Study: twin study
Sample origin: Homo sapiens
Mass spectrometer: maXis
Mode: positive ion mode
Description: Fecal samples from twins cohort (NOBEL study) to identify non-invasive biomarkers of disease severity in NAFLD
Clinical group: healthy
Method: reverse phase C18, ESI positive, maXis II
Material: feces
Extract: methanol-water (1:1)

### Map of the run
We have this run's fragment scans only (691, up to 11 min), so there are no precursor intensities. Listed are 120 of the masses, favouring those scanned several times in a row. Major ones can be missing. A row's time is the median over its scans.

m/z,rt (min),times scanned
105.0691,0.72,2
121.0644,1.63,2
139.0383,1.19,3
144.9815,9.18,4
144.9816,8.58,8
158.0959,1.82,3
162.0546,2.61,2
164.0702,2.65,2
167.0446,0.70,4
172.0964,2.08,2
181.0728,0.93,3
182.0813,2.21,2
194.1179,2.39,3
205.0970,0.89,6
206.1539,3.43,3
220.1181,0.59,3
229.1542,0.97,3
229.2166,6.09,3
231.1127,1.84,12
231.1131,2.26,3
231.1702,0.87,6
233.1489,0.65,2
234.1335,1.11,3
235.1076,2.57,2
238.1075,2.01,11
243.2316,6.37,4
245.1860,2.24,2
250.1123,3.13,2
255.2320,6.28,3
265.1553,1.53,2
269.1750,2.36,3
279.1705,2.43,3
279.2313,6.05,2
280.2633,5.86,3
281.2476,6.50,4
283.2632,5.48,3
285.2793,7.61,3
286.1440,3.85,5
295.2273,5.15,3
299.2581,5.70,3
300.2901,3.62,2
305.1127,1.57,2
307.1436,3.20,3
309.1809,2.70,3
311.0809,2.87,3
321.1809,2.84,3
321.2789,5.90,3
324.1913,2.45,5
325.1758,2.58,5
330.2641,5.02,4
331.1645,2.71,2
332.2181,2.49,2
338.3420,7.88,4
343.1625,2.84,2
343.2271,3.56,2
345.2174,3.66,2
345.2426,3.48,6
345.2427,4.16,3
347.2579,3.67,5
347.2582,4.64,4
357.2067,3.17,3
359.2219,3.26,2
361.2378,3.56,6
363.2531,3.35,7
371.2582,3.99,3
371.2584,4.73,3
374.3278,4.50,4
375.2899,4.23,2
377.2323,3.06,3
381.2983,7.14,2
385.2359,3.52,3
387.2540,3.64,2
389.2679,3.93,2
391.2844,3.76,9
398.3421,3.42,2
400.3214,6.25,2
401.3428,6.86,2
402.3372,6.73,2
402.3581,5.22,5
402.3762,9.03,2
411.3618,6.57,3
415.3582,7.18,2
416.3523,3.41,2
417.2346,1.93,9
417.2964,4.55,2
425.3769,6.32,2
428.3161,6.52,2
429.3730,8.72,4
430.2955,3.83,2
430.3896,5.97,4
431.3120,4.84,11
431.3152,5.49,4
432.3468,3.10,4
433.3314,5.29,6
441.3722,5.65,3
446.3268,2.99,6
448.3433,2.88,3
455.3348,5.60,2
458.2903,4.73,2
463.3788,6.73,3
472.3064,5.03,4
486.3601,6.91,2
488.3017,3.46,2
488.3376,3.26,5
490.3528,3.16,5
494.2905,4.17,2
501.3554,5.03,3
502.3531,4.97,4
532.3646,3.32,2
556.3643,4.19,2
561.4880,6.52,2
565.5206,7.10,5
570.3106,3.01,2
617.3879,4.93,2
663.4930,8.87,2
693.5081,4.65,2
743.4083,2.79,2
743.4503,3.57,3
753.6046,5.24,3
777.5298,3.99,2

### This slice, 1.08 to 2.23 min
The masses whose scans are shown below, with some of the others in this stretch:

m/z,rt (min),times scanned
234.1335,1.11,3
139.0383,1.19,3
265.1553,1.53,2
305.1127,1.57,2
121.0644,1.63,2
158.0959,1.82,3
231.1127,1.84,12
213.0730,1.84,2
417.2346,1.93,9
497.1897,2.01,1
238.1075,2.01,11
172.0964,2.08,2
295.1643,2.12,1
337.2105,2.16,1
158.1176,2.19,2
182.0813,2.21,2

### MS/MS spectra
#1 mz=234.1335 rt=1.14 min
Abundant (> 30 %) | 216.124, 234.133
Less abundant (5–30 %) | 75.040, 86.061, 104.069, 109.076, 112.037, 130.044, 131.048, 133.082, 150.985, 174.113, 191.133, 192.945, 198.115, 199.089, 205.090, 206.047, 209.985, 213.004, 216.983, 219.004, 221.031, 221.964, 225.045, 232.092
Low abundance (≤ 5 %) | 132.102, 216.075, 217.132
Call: Ion formula probably C10H20NO5+.

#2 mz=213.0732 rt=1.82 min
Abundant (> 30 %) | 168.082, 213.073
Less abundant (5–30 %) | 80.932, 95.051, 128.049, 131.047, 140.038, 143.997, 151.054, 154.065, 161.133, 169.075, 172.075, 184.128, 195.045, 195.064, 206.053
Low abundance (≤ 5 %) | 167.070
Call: No confident formula. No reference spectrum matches.

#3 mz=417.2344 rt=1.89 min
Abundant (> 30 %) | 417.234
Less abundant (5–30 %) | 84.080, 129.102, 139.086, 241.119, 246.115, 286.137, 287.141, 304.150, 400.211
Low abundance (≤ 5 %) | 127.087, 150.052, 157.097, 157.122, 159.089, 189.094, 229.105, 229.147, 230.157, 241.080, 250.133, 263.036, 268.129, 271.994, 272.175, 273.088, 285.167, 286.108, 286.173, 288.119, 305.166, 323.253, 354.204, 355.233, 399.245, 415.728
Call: Small ions: 129.102 C6H13N2O+, 127.087 C6H11N2O+, 84.080 C5H10N+. No confident formula. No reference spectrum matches.

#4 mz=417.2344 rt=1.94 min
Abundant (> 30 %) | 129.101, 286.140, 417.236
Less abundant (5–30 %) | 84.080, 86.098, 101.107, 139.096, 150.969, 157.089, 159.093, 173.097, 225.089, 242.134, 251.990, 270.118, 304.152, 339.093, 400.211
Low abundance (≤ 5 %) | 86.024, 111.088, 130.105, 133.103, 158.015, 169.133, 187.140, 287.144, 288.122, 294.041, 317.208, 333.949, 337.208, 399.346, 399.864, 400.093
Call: Small ions: 101.107 C5H13N2+, 86.024 C3H4NO2+, 84.080 C5H10N+. No confident formula. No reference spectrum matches.

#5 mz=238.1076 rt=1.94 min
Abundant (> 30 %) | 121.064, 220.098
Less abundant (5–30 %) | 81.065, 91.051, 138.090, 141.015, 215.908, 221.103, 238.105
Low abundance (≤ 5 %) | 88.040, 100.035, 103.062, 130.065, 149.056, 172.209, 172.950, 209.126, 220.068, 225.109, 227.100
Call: Ion formula probably C12H16NO4+. A better scan would help confirm this.

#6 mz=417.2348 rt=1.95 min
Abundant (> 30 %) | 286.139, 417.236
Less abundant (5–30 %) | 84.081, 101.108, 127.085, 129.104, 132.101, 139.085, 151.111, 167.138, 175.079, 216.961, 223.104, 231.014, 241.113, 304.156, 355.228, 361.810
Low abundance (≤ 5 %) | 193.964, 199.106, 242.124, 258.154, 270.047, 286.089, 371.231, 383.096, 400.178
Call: Small ions: 101.108 C5H13N2+, 84.081 C5H10N+. No confident formula. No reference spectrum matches.

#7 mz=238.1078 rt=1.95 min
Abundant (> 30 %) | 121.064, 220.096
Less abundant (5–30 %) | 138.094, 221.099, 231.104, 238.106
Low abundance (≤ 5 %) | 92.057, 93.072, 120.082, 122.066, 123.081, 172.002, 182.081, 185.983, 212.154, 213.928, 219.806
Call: [M+H]+ of C12H15NO4, probably 4-[2-(4-hydroxyphenyl)ethylamino]-4-oxobutanoic acid, O=C(O)CCC(=O)NCCc1ccc(O)cc1. A better scan would help confirm this.
Peak formulas, by exact mass: m/z 121.064 C8H9O+; m/z 220.096 C12H14NO3+ loss of H2O; m/z 238.106 precursor
Possible structures for C12H15NO4 [M+H]+ (probability): 4-[2-(4-hydroxyphenyl)ethylamino]-4-oxobutanoic acid, O=C(O)CCC(=O)NCCc1ccc(O)cc1, p=72%; other, p=28%

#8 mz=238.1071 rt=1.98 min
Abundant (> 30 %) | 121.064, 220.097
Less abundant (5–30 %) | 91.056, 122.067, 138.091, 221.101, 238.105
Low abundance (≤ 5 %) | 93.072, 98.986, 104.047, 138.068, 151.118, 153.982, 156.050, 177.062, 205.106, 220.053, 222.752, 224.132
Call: Likely formula C12H15NO4 ([M+H]+, ion C12H16NO4+). A better scan would help confirm this.
Peak formulas, by exact mass: m/z 121.064 C8H9O+; m/z 138.091 C8H12NO+; m/z 220.097 C12H14NO3+ loss of H2O; m/z 238.105 precursor

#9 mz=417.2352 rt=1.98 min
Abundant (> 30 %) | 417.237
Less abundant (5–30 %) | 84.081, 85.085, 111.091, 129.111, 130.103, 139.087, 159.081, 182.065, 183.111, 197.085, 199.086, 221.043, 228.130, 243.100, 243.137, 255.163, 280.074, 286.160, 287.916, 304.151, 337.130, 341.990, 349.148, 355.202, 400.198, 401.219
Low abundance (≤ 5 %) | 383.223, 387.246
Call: Small ions: 139.087 C7H11N2O+, 111.091 C6H11N2+, 84.081 C5H10N+. No confident formula. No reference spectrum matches.

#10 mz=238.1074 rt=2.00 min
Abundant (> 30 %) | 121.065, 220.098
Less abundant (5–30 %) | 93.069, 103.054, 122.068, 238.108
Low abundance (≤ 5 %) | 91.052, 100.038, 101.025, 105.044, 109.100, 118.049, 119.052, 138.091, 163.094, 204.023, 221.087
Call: [M+H]+ of C12H15NO4, probably 4-[2-(4-hydroxyphenyl)ethylamino]-4-oxobutanoic acid, O=C(O)CCC(=O)NCCc1ccc(O)cc1.
Peak formulas, by exact mass: m/z 93.069 C7H9+; m/z 103.054 C8H7+; m/z 121.065 C8H9O+; m/z 138.091 C8H12NO+; m/z 220.098 C12H14NO3+ loss of H2O; m/z 238.108 precursor
Possible structures for C12H15NO4 [M+H]+ (probability): 4-[2-(4-hydroxyphenyl)ethylamino]-4-oxobutanoic acid, O=C(O)CCC(=O)NCCc1ccc(O)cc1, p=75%; other, p=25%

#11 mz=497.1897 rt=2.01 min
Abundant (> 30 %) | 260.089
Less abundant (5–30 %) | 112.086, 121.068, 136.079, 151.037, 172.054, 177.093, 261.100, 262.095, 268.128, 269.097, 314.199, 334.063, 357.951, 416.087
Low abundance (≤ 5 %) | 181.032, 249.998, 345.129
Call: Comes out with scan 7, and the two masses fit one molecule, C12H15NO4, as [M+H]+ there and [2M+Na]+ here. [2M+Na]+ of C12H15NO4, probably 4-[2-(4-hydroxyphenyl)ethylamino]-4-oxobutanoic acid, O=C(O)CCC(=O)NCCc1ccc(O)cc1. Class: Phenols. This ion alone may not settle the call.
Peak formulas, by exact mass: m/z 260.089 C12H15NNaO4+

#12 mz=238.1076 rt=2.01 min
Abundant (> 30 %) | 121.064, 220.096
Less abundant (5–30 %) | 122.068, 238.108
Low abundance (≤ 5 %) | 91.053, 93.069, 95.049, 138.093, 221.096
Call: [M+H]+ of C12H15NO4, probably 4-[2-(4-hydroxyphenyl)ethylamino]-4-oxobutanoic acid, O=C(O)CCC(=O)NCCc1ccc(O)cc1.
Peak formulas, by exact mass: m/z 93.069 C7H9+; m/z 95.049 C6H7O+; m/z 121.064 C8H9O+; m/z 220.096 C12H14NO3+ loss of H2O; m/z 238.108 precursor
Possible structures for C12H15NO4 [M+H]+ (probability): 4-[2-(4-hydroxyphenyl)ethylamino]-4-oxobutanoic acid, O=C(O)CCC(=O)NCCc1ccc(O)cc1, p=76%; other, p=24%

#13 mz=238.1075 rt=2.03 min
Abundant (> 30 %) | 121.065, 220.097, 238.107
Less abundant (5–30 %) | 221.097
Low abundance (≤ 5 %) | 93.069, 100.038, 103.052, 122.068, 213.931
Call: [M+H]+ of C12H15NO4, probably 4-[2-(4-hydroxyphenyl)ethylamino]-4-oxobutanoic acid, O=C(O)CCC(=O)NCCc1ccc(O)cc1.
Peak formulas, by exact mass: m/z 93.069 C7H9+; m/z 121.065 C8H9O+; m/z 220.097 C12H14NO3+ loss of H2O; m/z 238.107 precursor
Possible structures for C12H15NO4 [M+H]+ (probability): 4-[2-(4-hydroxyphenyl)ethylamino]-4-oxobutanoic acid, O=C(O)CCC(=O)NCCc1ccc(O)cc1, p=75%; other, p=25%

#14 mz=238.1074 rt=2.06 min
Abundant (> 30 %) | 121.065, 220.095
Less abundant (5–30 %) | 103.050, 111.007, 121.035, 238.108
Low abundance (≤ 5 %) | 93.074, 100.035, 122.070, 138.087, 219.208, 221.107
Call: Ion formula probably C12H16NO4+. A better scan would help confirm this.
Peak formulas, by exact mass: m/z 111.007 C5H3O3+; m/z 121.065 C8H9O+; m/z 238.108 precursor

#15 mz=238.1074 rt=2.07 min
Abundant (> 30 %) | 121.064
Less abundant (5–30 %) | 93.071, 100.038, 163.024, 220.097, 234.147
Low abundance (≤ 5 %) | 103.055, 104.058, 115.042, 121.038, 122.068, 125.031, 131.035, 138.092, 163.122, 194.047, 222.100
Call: Likely formula C12H15NO4 ([M+H]+, ion C12H16NO4+). A better scan would help confirm this.
Peak formulas, by exact mass: m/z 121.064 C8H9O+; m/z 220.097 C12H14NO3+ loss of H2O

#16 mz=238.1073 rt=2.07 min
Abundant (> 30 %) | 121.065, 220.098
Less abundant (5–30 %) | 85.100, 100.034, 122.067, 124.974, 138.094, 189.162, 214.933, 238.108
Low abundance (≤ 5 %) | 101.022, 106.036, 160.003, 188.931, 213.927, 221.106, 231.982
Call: Likely formula C12H15NO4 ([M+H]+, ion C12H16NO4+). A better scan would help confirm this.
Peak formulas, by exact mass: m/z 85.100 C6H13+; m/z 121.065 C8H9O+; m/z 220.098 C12H14NO3+ loss of H2O; m/z 238.108 precursor

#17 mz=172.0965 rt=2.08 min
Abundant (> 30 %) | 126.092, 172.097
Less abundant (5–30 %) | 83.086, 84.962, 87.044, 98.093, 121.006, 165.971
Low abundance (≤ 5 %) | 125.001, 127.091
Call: Ion formula C8H14NO3+; adduct and structure open. A better scan would help confirm this.

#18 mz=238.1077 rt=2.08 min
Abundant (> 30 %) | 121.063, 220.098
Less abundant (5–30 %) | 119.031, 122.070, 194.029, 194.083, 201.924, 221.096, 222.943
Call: Ion formula probably C12H16NO4+. A better scan would help confirm this.
Peak formulas, by exact mass: m/z 121.063 C8H9O+; m/z 220.098 C12H14NO3+ loss of H2O

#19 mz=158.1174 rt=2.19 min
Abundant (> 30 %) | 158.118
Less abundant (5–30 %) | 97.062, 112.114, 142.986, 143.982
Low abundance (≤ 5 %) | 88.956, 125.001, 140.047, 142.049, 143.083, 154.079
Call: Ion formula probably C8H16NO2+.

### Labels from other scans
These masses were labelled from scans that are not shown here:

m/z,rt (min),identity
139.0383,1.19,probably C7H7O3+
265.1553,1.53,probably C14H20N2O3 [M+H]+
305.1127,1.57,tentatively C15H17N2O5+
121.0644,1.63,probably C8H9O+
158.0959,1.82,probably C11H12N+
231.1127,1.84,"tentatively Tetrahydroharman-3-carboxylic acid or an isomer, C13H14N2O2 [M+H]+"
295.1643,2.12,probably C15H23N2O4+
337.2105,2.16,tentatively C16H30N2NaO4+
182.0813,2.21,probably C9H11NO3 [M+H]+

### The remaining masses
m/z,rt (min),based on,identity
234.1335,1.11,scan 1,tentatively C10H20NO5+
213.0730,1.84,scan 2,no label
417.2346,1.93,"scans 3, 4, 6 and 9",no label
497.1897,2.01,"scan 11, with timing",probably [2M+Na]+ of the molecule that gives 238.1075 (C12H15NO4)
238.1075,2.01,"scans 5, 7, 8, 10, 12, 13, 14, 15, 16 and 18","likely 4-[2-(4-hydroxyphenyl)ethylamino]-4-oxobutanoic acid, C12H15NO4 [M+H]+"
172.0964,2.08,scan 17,probably C8H14NO3+
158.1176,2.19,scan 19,tentatively C8H16NO2+

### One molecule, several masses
- At 2.01 min, 2 masses probably come from one molecule, likely 4-[2-(4-hydroxyphenyl)ethylamino]-4-oxobutanoic acid (C12H15NO4): 238.1075 [M+H]+ and 497.1897 [2M+Na]+.